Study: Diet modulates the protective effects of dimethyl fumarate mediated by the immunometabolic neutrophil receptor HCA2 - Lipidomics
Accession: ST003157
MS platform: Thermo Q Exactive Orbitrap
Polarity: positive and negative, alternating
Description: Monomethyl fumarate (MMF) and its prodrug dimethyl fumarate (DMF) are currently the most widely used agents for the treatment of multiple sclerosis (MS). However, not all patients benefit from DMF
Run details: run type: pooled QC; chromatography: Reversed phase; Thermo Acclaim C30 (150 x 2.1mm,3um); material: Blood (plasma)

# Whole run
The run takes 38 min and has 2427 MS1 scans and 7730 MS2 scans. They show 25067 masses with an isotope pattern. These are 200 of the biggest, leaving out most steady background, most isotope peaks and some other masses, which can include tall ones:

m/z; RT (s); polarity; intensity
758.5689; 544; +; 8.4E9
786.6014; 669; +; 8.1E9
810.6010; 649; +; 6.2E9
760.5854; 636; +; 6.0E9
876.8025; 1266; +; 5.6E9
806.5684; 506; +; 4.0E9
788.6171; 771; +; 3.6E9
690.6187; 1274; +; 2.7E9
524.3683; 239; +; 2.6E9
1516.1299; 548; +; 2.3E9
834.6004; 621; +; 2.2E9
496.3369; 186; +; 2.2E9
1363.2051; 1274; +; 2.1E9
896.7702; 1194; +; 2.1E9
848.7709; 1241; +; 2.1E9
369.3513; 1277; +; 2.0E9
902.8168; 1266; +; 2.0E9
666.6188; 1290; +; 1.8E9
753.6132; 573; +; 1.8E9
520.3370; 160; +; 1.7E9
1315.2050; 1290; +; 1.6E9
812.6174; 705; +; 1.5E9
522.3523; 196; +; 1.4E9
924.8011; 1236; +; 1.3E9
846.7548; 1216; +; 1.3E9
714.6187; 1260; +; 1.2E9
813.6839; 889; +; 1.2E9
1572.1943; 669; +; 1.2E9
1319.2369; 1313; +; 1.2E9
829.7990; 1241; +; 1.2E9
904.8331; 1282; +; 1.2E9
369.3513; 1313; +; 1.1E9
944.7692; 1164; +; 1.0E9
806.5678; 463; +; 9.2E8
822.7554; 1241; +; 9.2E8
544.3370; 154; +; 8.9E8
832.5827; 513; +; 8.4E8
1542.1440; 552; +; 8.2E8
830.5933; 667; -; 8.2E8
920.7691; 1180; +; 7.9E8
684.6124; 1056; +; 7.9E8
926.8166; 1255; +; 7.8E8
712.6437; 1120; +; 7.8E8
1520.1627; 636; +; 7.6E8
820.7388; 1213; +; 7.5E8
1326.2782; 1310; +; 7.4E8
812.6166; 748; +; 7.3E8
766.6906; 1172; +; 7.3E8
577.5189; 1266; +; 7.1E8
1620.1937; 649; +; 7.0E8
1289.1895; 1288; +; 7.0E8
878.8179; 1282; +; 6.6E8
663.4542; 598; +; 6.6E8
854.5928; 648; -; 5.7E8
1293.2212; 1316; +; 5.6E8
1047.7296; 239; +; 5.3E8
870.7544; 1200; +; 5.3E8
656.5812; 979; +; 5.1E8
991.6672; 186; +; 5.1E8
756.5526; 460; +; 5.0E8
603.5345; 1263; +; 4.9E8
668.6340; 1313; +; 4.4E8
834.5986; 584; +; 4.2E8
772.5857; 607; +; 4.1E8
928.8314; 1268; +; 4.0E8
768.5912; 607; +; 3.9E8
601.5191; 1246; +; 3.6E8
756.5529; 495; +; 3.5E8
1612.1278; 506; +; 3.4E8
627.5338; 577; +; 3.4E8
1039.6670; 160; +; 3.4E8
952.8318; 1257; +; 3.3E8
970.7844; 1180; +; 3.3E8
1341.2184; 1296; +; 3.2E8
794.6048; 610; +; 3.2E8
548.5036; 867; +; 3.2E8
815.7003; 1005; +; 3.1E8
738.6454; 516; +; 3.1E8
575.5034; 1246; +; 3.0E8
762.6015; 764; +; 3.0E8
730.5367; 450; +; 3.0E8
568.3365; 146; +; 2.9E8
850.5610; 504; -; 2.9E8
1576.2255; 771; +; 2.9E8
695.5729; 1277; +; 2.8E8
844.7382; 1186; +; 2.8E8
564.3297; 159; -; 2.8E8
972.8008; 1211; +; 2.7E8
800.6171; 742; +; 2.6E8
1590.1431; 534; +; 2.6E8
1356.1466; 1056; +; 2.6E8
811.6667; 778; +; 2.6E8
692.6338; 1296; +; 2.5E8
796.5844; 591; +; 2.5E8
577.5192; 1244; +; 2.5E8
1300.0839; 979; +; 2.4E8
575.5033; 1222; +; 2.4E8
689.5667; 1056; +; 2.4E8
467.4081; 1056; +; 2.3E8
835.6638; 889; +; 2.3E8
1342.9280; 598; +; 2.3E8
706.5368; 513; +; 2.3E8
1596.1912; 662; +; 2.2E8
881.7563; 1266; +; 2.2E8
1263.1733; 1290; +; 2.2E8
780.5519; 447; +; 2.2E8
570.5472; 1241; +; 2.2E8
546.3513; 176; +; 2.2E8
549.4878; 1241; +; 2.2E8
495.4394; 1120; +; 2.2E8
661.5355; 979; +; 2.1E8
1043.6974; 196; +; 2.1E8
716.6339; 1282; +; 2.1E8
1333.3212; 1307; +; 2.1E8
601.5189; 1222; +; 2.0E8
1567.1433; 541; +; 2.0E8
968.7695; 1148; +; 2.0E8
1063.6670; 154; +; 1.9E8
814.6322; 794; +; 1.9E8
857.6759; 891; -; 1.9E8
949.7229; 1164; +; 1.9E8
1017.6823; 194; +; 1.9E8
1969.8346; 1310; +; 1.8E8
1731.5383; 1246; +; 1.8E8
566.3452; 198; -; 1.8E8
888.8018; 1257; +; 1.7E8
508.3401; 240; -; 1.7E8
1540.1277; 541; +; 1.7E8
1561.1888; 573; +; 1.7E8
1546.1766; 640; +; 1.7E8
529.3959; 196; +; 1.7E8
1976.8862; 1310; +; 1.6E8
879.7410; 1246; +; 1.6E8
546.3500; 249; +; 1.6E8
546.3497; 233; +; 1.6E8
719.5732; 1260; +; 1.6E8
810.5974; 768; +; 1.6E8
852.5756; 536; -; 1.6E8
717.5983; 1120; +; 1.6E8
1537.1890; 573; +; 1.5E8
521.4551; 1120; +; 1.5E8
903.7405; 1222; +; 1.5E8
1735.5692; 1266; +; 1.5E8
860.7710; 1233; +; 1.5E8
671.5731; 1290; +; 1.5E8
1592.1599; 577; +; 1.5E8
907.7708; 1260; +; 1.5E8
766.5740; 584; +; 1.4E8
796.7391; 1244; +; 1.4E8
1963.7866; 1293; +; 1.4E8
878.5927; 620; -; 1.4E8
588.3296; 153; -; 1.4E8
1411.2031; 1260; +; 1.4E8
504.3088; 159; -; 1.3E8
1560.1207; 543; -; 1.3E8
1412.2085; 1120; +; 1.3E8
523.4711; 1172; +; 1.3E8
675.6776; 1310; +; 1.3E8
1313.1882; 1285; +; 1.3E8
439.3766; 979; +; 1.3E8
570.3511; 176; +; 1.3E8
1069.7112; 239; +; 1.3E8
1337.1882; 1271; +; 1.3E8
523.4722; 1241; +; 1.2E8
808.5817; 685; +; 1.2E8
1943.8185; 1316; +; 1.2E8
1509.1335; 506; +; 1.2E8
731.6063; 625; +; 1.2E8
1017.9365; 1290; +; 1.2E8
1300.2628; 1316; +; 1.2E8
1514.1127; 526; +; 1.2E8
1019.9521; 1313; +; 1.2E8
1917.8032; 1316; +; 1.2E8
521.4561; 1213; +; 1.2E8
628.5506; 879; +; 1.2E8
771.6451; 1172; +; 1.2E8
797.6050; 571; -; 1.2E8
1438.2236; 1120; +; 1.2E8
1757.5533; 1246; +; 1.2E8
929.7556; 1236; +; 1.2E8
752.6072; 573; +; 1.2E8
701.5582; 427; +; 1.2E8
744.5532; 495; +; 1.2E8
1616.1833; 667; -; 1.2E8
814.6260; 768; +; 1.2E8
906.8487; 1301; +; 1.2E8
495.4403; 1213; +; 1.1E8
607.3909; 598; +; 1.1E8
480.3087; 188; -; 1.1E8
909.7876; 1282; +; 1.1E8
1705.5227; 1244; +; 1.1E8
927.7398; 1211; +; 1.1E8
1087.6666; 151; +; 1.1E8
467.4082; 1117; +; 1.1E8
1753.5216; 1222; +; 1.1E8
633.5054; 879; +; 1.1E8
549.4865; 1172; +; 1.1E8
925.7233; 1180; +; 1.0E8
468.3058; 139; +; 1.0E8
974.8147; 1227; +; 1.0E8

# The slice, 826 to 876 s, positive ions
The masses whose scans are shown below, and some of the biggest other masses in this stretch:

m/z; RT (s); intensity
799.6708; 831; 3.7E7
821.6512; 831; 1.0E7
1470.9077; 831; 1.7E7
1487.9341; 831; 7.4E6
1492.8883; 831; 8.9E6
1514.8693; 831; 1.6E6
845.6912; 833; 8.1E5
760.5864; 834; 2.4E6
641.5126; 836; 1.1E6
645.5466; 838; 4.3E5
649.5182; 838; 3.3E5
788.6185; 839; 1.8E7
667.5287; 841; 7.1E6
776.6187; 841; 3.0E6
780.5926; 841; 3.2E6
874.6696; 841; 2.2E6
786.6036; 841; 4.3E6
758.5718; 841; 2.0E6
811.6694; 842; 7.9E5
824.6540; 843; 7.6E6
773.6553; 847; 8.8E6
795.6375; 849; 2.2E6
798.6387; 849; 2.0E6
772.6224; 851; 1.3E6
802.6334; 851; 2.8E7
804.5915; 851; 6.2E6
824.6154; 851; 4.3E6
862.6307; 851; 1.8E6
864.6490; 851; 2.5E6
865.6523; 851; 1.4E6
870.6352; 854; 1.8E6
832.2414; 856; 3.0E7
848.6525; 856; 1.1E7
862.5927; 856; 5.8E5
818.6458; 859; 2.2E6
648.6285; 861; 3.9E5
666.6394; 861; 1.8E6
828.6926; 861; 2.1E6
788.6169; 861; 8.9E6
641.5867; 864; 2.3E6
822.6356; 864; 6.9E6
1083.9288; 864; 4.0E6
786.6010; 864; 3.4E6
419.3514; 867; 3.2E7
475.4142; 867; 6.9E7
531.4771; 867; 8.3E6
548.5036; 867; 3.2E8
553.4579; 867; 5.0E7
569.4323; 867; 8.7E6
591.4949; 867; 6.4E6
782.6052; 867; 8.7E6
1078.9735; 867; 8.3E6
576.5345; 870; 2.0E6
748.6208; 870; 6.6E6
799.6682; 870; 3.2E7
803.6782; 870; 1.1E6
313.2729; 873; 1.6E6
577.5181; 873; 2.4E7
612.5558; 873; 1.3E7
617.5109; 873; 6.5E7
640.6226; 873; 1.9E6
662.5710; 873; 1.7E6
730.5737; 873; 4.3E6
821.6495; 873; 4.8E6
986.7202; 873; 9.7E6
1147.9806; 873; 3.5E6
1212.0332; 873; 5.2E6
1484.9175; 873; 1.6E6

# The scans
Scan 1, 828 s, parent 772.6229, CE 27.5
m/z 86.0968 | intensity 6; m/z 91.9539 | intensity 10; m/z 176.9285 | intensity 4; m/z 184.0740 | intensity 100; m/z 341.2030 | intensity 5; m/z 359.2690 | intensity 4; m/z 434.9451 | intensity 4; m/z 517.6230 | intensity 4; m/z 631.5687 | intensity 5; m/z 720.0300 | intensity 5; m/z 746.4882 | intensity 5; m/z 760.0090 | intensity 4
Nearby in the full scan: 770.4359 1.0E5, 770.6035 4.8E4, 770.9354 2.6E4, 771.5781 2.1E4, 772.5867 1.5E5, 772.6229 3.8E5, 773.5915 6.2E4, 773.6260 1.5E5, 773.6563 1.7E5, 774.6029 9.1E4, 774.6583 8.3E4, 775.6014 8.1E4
[M+H]+ of PC O-36:2, C44H86NO7P (rule-based lipid annotation).
Fragment ions:
- m/z 631.5687 C41H75O4+
- m/z 184.0740 C5H15NO4P+
- m/z 86.0968 C5H12N+

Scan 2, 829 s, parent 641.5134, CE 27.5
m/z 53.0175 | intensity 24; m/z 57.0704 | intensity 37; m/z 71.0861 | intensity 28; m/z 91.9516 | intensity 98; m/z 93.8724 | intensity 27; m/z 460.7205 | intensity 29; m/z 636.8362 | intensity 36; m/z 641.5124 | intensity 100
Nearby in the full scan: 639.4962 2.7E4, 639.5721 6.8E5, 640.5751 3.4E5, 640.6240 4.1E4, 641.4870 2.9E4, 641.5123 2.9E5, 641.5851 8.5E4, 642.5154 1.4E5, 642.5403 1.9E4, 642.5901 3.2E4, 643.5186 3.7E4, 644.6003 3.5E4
Likely inorganic or metal-containing ion.

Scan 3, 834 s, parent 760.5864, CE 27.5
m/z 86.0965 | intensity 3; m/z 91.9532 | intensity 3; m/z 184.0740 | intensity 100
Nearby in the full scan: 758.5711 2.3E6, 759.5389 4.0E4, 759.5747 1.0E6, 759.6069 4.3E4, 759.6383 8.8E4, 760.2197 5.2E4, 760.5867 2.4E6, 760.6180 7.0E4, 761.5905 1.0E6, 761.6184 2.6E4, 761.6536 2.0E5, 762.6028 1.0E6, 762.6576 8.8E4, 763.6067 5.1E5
PC 34:1, C42H82NO8P, [M+H]+; phosphatidylcholine by its class-specific fragments. Sum composition; the individual chains are not resolved.
Fragment ions:
- m/z 184.0740 C5H15NO4P+

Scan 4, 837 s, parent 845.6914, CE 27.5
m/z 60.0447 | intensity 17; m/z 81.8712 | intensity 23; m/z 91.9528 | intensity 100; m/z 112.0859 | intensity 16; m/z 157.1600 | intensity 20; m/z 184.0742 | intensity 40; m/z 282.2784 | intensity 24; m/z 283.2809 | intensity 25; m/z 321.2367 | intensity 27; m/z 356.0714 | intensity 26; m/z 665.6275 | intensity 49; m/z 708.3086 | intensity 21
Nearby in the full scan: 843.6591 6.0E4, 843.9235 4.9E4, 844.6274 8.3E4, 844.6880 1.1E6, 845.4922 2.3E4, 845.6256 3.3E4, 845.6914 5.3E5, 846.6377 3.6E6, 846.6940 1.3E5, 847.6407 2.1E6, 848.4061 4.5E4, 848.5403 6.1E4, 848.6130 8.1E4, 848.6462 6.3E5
Neutral losses: C6H12O6 to 665.6275. Low-mass fragments fit 157.1600 C10H21O+, 60.0447 C2H6NO+. Formula: undetermined. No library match.

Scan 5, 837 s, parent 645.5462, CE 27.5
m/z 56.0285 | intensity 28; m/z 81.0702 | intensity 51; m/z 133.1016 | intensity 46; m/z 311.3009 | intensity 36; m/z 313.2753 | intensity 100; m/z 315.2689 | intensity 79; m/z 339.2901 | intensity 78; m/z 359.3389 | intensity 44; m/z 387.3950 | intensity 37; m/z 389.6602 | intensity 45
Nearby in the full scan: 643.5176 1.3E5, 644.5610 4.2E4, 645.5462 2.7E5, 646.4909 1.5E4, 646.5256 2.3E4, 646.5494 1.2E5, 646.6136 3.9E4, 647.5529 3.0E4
C41H73O5+; most likely C41H72O5 as [M+H]+. No structure assigned.
Fragment ions:
- m/z 339.2901 C21H39O3+
- m/z 315.2689 C22H35O+
- m/z 313.2753 C19H37O3+
- m/z 133.1016 C10H13+
- m/z 81.0702 C6H9+

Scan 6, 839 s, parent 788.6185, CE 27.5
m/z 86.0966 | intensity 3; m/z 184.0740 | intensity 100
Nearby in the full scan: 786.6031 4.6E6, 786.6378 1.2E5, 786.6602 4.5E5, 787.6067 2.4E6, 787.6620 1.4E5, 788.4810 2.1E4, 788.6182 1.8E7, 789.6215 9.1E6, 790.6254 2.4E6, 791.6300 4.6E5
C44H87NO8P+; most likely C44H86NO8P as [M+H]+. No structure assigned. Likely class: Glycerophospholipids.
Fragment ions:
- m/z 184.0740 C5H15NO4P+

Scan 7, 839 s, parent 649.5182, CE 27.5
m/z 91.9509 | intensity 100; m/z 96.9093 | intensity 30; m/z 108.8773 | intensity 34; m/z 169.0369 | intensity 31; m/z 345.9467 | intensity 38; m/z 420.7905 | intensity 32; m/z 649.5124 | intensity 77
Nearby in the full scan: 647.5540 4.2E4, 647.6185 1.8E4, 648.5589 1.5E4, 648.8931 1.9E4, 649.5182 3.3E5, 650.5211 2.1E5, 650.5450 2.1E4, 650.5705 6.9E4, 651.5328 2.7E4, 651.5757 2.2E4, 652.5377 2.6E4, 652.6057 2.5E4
Likely inorganic or metal-containing ion.

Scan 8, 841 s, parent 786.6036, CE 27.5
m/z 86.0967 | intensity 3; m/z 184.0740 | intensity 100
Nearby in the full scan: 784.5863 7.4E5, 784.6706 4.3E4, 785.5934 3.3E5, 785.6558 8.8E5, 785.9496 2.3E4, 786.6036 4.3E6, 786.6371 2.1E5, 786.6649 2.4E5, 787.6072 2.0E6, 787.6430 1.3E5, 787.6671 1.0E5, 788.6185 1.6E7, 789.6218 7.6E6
The ion is C44H85NO8P+. Likely class: Glycerophospholipids.
Fragment ions:
- m/z 184.0740 C5H15NO4P+

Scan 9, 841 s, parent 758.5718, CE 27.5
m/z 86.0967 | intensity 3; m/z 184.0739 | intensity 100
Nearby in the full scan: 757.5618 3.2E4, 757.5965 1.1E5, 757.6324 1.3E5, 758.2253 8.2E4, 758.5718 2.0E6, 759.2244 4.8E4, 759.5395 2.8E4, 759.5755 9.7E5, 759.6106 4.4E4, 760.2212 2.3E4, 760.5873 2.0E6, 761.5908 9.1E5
Fragments are those of a phosphatidylcholine. Mass fits PC 34:2, C42H80NO8P, as [M+H]+.
Fragment ions:
- m/z 184.0739 C5H15NO4P+

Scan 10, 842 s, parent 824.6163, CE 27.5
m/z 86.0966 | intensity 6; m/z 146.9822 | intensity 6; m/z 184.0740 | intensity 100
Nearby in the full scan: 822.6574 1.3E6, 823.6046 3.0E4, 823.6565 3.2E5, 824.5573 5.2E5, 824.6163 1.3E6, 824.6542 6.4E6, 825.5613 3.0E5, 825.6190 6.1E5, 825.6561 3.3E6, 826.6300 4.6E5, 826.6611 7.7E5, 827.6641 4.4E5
C47H87NO8P+; most likely C47H86NO8P as [M+H]+. No structure assigned.
Fragment ions:
- m/z 184.0740 C5H15NO4P+
- m/z 86.0966 C5H12N+

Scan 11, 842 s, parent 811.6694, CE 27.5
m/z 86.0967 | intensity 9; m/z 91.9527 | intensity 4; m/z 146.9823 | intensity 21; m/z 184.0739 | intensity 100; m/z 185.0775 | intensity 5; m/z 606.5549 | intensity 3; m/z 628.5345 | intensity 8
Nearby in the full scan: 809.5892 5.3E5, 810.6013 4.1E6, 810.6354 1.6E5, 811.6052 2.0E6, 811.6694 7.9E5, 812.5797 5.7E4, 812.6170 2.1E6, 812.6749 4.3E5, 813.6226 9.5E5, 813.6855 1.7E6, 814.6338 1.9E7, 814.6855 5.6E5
Lipid SM 42:3;O2 (C47H91N2O6P, [M+H]+); chains and positions are not fixed.
Fragment ions:
- m/z 184.0739 C5H15NO4P+
- m/z 86.0967 C5H12N+

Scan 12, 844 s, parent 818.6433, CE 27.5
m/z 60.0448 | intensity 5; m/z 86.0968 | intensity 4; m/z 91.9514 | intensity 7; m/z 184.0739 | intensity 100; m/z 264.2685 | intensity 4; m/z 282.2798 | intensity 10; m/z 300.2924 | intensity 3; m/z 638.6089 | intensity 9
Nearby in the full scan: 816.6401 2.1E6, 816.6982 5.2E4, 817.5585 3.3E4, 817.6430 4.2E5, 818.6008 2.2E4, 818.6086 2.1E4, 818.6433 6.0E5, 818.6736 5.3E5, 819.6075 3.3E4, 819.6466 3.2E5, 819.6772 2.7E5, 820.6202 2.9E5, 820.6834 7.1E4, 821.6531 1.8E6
Ion formula probably C47H90NNaO6P+. This ion alone may not settle the call.
Fragment ions:
- m/z 282.2798 C18H36NO+
- m/z 86.0968 C5H12N+
- m/z 60.0448 C2H6NO+

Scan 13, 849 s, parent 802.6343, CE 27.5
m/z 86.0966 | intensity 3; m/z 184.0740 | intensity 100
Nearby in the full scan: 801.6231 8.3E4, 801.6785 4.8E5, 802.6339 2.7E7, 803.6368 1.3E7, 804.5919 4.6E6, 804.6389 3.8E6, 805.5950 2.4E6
Lipid PC 37:1 (C45H88NO8P, [M+H]+); chains and positions are not fixed.
Fragment ions:
- m/z 184.0740 C5H15NO4P+

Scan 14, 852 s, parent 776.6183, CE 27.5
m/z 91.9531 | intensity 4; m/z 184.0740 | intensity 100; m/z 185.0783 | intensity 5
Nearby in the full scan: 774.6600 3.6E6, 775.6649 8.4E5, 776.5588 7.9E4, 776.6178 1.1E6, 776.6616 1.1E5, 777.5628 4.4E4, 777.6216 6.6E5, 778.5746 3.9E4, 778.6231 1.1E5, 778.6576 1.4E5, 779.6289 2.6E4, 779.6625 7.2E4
Level 3: PC 35:0 | C43H86NO8P | [M+H]+.
Fragment ions:
- m/z 184.0740 C5H15NO4P+

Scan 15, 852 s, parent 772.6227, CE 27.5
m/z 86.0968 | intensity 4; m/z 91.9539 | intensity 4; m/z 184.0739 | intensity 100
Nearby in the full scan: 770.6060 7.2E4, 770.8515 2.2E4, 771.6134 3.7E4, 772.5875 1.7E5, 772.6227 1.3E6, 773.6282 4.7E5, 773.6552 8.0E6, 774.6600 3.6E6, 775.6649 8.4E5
[M+H]+ of PC O-36:2, C44H86NO7P (rule-based lipid annotation).
Fragment ions:
- m/z 184.0739 C5H15NO4P+

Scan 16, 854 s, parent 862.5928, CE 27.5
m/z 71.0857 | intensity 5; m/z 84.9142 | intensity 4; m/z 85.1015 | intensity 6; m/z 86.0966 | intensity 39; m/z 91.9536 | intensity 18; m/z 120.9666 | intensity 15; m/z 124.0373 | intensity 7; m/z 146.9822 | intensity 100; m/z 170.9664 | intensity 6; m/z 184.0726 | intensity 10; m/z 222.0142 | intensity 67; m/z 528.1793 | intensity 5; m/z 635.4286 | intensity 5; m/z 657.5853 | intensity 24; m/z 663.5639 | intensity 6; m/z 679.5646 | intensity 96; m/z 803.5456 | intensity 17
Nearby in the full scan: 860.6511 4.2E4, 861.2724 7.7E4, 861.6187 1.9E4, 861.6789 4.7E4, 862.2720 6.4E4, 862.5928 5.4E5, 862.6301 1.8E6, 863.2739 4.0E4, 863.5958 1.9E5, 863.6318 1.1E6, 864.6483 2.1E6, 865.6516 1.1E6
Ion formula probably C47H86NNaO9P+. This ion alone may not settle the call. The spectrum may be mixed.
Fragment ions:
- m/z 222.0142 C4H10NNaO6P+
- m/z 146.9822 C2H5NaO4P+
- m/z 124.0373 C4H7NNaO2+
- m/z 86.0966 C5H12N+
- m/z 85.1015 C6H13+
- m/z 71.0857 C5H11+

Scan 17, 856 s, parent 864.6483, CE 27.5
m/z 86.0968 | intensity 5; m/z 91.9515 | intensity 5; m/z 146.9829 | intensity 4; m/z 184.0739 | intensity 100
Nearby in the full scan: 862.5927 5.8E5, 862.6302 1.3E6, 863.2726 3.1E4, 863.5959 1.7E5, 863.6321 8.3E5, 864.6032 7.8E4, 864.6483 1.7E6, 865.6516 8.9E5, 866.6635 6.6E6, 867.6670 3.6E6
C50H91NO8P+; most likely C50H90NO8P as [M+H]+. No structure assigned. Likely class: Glycerophospholipids.
Fragment ions:
- m/z 184.0739 C5H15NO4P+
- m/z 86.0968 C5H12N+

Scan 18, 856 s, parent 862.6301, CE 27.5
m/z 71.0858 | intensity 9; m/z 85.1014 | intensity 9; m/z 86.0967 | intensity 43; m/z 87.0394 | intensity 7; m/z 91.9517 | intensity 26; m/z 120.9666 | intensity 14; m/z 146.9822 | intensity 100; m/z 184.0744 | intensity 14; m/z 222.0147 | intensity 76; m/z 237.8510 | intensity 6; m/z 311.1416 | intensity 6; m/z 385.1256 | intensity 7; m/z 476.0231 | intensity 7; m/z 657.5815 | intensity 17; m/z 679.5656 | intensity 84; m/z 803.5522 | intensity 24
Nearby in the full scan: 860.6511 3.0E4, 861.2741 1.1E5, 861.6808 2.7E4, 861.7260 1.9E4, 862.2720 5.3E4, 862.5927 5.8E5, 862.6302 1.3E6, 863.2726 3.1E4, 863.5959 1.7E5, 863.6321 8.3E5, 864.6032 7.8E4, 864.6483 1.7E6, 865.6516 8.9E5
Low-mass fragments fit 86.0967 C5H12N+, 85.1014 C6H13+, 71.0858 C5H11+. Formula: undetermined. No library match.

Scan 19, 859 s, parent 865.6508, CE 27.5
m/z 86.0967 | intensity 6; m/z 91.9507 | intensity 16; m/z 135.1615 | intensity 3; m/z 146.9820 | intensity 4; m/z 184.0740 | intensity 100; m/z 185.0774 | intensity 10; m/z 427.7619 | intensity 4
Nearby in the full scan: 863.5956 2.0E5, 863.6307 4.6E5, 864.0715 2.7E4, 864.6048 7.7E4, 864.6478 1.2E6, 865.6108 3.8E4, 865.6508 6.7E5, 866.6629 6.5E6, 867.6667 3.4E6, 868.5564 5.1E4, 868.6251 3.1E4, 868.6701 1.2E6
Likely the lipid PC 42:5 (C50H90NO8P, [M+H]+). The selected precursor is its M+1 isotope peak.

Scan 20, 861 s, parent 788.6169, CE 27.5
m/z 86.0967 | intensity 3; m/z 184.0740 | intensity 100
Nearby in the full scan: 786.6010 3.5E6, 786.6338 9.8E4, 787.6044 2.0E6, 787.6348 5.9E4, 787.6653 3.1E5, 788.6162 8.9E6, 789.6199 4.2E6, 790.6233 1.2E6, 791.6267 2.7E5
C44H87NO8P+; most likely C44H86NO8P as [M+H]+. No structure assigned. Likely class: Glycerophospholipids.
Fragment ions:
- m/z 184.0740 C5H15NO4P+

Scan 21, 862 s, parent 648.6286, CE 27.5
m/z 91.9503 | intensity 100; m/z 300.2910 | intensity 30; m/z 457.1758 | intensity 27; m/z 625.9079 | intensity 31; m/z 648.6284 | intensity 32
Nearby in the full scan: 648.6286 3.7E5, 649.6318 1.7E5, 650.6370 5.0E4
The ion is C42H82NO3+. A better scan would help confirm this. Some main peaks are unassigned, so the spectrum may be mixed.

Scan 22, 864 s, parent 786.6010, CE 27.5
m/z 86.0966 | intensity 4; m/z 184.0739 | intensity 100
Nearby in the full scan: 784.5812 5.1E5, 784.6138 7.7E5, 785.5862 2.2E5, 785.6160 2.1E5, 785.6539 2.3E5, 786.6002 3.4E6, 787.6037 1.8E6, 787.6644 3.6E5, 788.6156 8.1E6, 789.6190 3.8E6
Lipid: PC 36:2 (C44H84NO8P, [M+H]+).
Fragment ions:
- m/z 184.0739 C5H15NO4P+
- m/z 86.0966 C5H12N+

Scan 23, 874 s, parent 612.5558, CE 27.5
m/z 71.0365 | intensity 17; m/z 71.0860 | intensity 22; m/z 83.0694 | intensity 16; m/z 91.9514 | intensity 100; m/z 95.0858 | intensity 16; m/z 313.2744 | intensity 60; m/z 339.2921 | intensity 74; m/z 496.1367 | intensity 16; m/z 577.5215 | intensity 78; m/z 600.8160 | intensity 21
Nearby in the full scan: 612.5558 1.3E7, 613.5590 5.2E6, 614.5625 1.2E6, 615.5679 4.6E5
[M+NH4]+ of DG 16:0_18:1, C37H70O5 (rule-based lipid annotation).
Fragment ions:
- m/z 577.5215 C37H69O4+ loss of H2O + NH3
- m/z 339.2921 C21H39O3+
- m/z 313.2744 C19H37O3+
- m/z 95.0858 C7H11+
- m/z 71.0860 C5H11+

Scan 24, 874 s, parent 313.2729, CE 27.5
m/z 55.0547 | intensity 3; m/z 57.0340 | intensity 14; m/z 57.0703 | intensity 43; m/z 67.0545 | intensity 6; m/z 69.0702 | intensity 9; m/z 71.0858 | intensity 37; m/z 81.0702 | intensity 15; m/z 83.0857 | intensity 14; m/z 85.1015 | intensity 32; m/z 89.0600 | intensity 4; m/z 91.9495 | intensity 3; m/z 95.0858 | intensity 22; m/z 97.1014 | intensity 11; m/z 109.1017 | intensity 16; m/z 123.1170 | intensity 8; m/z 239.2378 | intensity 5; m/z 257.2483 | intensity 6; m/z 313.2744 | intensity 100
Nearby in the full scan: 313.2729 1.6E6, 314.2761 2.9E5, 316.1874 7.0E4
The ion is C19H37O3+. Likely class: Glycerolipids. Possibly formed in the source.
Fragment ions:
- m/z 313.2744 C19H37O3+ (precursor)
- m/z 257.2483 C16H33O2+ loss of C3H4O
- m/z 239.2378 C16H31O+ loss of C3H6O2
- m/z 123.1170 C9H15+ loss of C10H22O3
- m/z 109.1017 C8H13+
- m/z 97.1014 C7H13+
- m/z 95.0858 C7H11+
- m/z 85.1015 C6H13+
- m/z 83.0857 C6H11+
- m/z 81.0702 C6H9+
- m/z 71.0858 C5H11+
- m/z 69.0702 C5H9+
- m/z 67.0545 C5H7+
- m/z 57.0703 C4H9+
- m/z 57.0340 C3H5O+
- m/z 55.0547 C4H7+

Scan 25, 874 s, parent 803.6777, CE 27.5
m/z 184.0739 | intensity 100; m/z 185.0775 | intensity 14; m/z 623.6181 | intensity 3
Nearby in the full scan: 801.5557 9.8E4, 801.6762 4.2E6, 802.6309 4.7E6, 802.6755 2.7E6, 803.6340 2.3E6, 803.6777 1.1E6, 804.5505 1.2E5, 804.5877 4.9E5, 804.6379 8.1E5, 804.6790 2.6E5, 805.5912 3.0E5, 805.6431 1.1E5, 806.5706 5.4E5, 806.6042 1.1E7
Likely the lipid PC O-38:1 (C46H92NO7P, [M+H]+). The selected precursor is its M+1 isotope peak. The spectrum may be mixed.

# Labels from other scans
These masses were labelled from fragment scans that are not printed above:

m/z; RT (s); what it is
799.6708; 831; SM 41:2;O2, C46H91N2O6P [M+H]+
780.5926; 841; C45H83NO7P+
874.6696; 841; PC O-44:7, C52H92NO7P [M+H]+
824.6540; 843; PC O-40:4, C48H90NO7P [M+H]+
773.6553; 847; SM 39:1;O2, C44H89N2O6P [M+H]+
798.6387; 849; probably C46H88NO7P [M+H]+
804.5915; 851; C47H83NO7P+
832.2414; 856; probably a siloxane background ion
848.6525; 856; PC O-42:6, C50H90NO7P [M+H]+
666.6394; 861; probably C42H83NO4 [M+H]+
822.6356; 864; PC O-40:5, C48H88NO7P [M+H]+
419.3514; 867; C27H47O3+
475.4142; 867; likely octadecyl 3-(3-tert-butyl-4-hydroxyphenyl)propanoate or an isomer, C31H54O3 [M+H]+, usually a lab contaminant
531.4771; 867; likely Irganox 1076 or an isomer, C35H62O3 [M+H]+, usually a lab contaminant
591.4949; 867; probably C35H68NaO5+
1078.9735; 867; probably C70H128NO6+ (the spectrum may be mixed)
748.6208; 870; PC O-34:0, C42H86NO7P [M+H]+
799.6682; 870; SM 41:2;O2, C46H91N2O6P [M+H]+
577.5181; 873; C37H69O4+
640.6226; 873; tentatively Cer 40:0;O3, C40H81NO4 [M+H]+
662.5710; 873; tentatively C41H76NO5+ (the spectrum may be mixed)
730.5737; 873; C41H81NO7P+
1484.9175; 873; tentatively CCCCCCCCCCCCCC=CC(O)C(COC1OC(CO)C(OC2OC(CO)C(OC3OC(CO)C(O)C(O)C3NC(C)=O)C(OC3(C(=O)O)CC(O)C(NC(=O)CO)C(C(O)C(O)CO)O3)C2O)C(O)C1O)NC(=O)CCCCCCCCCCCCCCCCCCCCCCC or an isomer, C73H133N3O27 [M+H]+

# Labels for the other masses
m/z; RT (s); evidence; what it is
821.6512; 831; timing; probably [M+Na]+ of the molecule that gives 799.6708 (SM 41:2;O2)
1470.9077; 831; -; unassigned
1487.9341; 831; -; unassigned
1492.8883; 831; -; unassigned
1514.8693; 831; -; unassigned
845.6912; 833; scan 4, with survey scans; probably an isotope peak of 844.6881
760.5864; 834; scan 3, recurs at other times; PC 34:1, C42H82NO8P [M+H]+ (perhaps background, or a peak's tail)
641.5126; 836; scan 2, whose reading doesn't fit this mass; unassigned
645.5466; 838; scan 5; probably C41H72O5 [M+H]+
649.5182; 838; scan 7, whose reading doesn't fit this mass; unassigned
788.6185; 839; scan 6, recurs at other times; probably C44H86NO8P [M+H]+ (perhaps background, or a peak's tail)
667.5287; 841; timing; probably [M+Na]+ of the molecule that gives 645.5466 (C41H72O5)
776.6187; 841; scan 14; PC 35:0, C43H86NO8P [M+H]+
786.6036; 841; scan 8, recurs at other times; C44H85NO8P+ (perhaps background, or a peak's tail)
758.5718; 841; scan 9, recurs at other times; PC 34:2, C42H80NO8P [M+H]+ (perhaps background, or a peak's tail)
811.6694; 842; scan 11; SM 42:3;O2, C47H91N2O6P [M+H]+
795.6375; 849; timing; probably [M+Na]+ of the molecule that gives 773.6553 (SM 39:1;O2)
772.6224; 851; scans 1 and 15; PC O-36:2, C44H86NO7P [M+H]+
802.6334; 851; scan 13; PC 37:1, C45H88NO8P [M+H]+
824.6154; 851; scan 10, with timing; probably C47H86NO8P [M+H]+, though it may just be [M+Na]+ of the molecule that gives 802.6334 (PC 37:1)
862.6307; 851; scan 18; unassigned
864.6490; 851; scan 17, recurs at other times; probably C50H90NO8P [M+H]+ (perhaps background, or a peak's tail)
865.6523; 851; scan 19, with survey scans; probably an isotope peak of 864.6490
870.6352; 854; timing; probably [M+Na]+ of the molecule that gives 848.6525 (PC O-42:6)
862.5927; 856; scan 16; tentatively C47H86NNaO9P+ (the spectrum may be mixed)
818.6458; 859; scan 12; tentatively C47H90NNaO6P+
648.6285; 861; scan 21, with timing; probably [M+H-H2O]+ of the molecule that gives 666.6394 (C42H83NO4)
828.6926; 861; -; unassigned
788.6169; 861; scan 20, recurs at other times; probably C44H86NO8P [M+H]+ (perhaps background, or a peak's tail)
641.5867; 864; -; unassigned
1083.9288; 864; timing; probably [2M+Na]+ of the molecule that gives 531.4771 (likely Irganox 1076 or an isomer), usually a lab contaminant
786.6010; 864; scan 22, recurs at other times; PC 36:2, C44H84NO8P [M+H]+ (perhaps background, or a peak's tail)
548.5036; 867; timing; probably [M+NH4]+ of the molecule that gives 531.4771 (likely Irganox 1076 or an isomer), usually a lab contaminant
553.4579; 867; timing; probably [M+Na]+ of the molecule that gives 531.4771 (likely Irganox 1076 or an isomer), usually a lab contaminant
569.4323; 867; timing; probably [M+K]+ of the molecule that gives 531.4771 (likely Irganox 1076 or an isomer), usually a lab contaminant
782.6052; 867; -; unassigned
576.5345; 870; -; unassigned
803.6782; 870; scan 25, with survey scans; probably an isotope peak of 802.6755
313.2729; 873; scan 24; C19H37O3+
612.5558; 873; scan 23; DG 16:0_18:1, C37H70O5 [M+NH4]+
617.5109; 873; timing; probably [M+Na]+ of the molecule that gives 612.5558 (DG 16:0_18:1)
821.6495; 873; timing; probably [M+Na]+ of the molecule that gives 799.6682 (SM 41:2;O2)
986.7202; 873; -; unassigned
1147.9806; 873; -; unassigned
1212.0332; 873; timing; probably [2M+Na]+ of the molecule that gives 612.5558 (DG 16:0_18:1)

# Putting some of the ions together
- At 831 s, 2 masses probably come from one molecule, SM 41:2;O2 (C46H91N2O6P): 799.6708 [M+H]+ and 821.6512 [M+Na]+.
- At 838 s, 2 masses probably come from one molecule, C41H72O5: 645.5466 [M+H]+ and 667.5287 [M+Na]+.
- At 847 s, 2 masses probably come from one molecule, SM 39:1;O2 (C44H89N2O6P): 773.6553 [M+H]+ and 795.6375 [M+Na]+.
- At 856 s, 2 masses probably come from one molecule, PC O-42:6 (C50H90NO7P): 848.6525 [M+H]+ and 870.6352 [M+Na]+.
- At 861 s, 2 masses probably come from one molecule, C42H83NO4: 666.6394 [M+H]+ and 648.6285 [M+H-H2O]+.
- At 867 s, 5 masses probably come from one molecule, likely Irganox 1076 or an isomer (C35H62O3), usually a lab contaminant: 531.4771 [M+H]+, 553.4579 [M+Na]+, 548.5036 [M+NH4]+, 569.4323 [M+K]+ and 1083.9288 [2M+Na]+.
- At 870 s, 2 masses probably come from one molecule, SM 41:2;O2 (C46H91N2O6P): 799.6682 [M+H]+ and 821.6495 [M+Na]+.
- At 873 s, 3 masses probably come from one molecule, DG 16:0_18:1 (C37H70O5): 612.5558 [M+NH4]+, 617.5109 [M+Na]+ and 1212.0332 [2M+Na]+.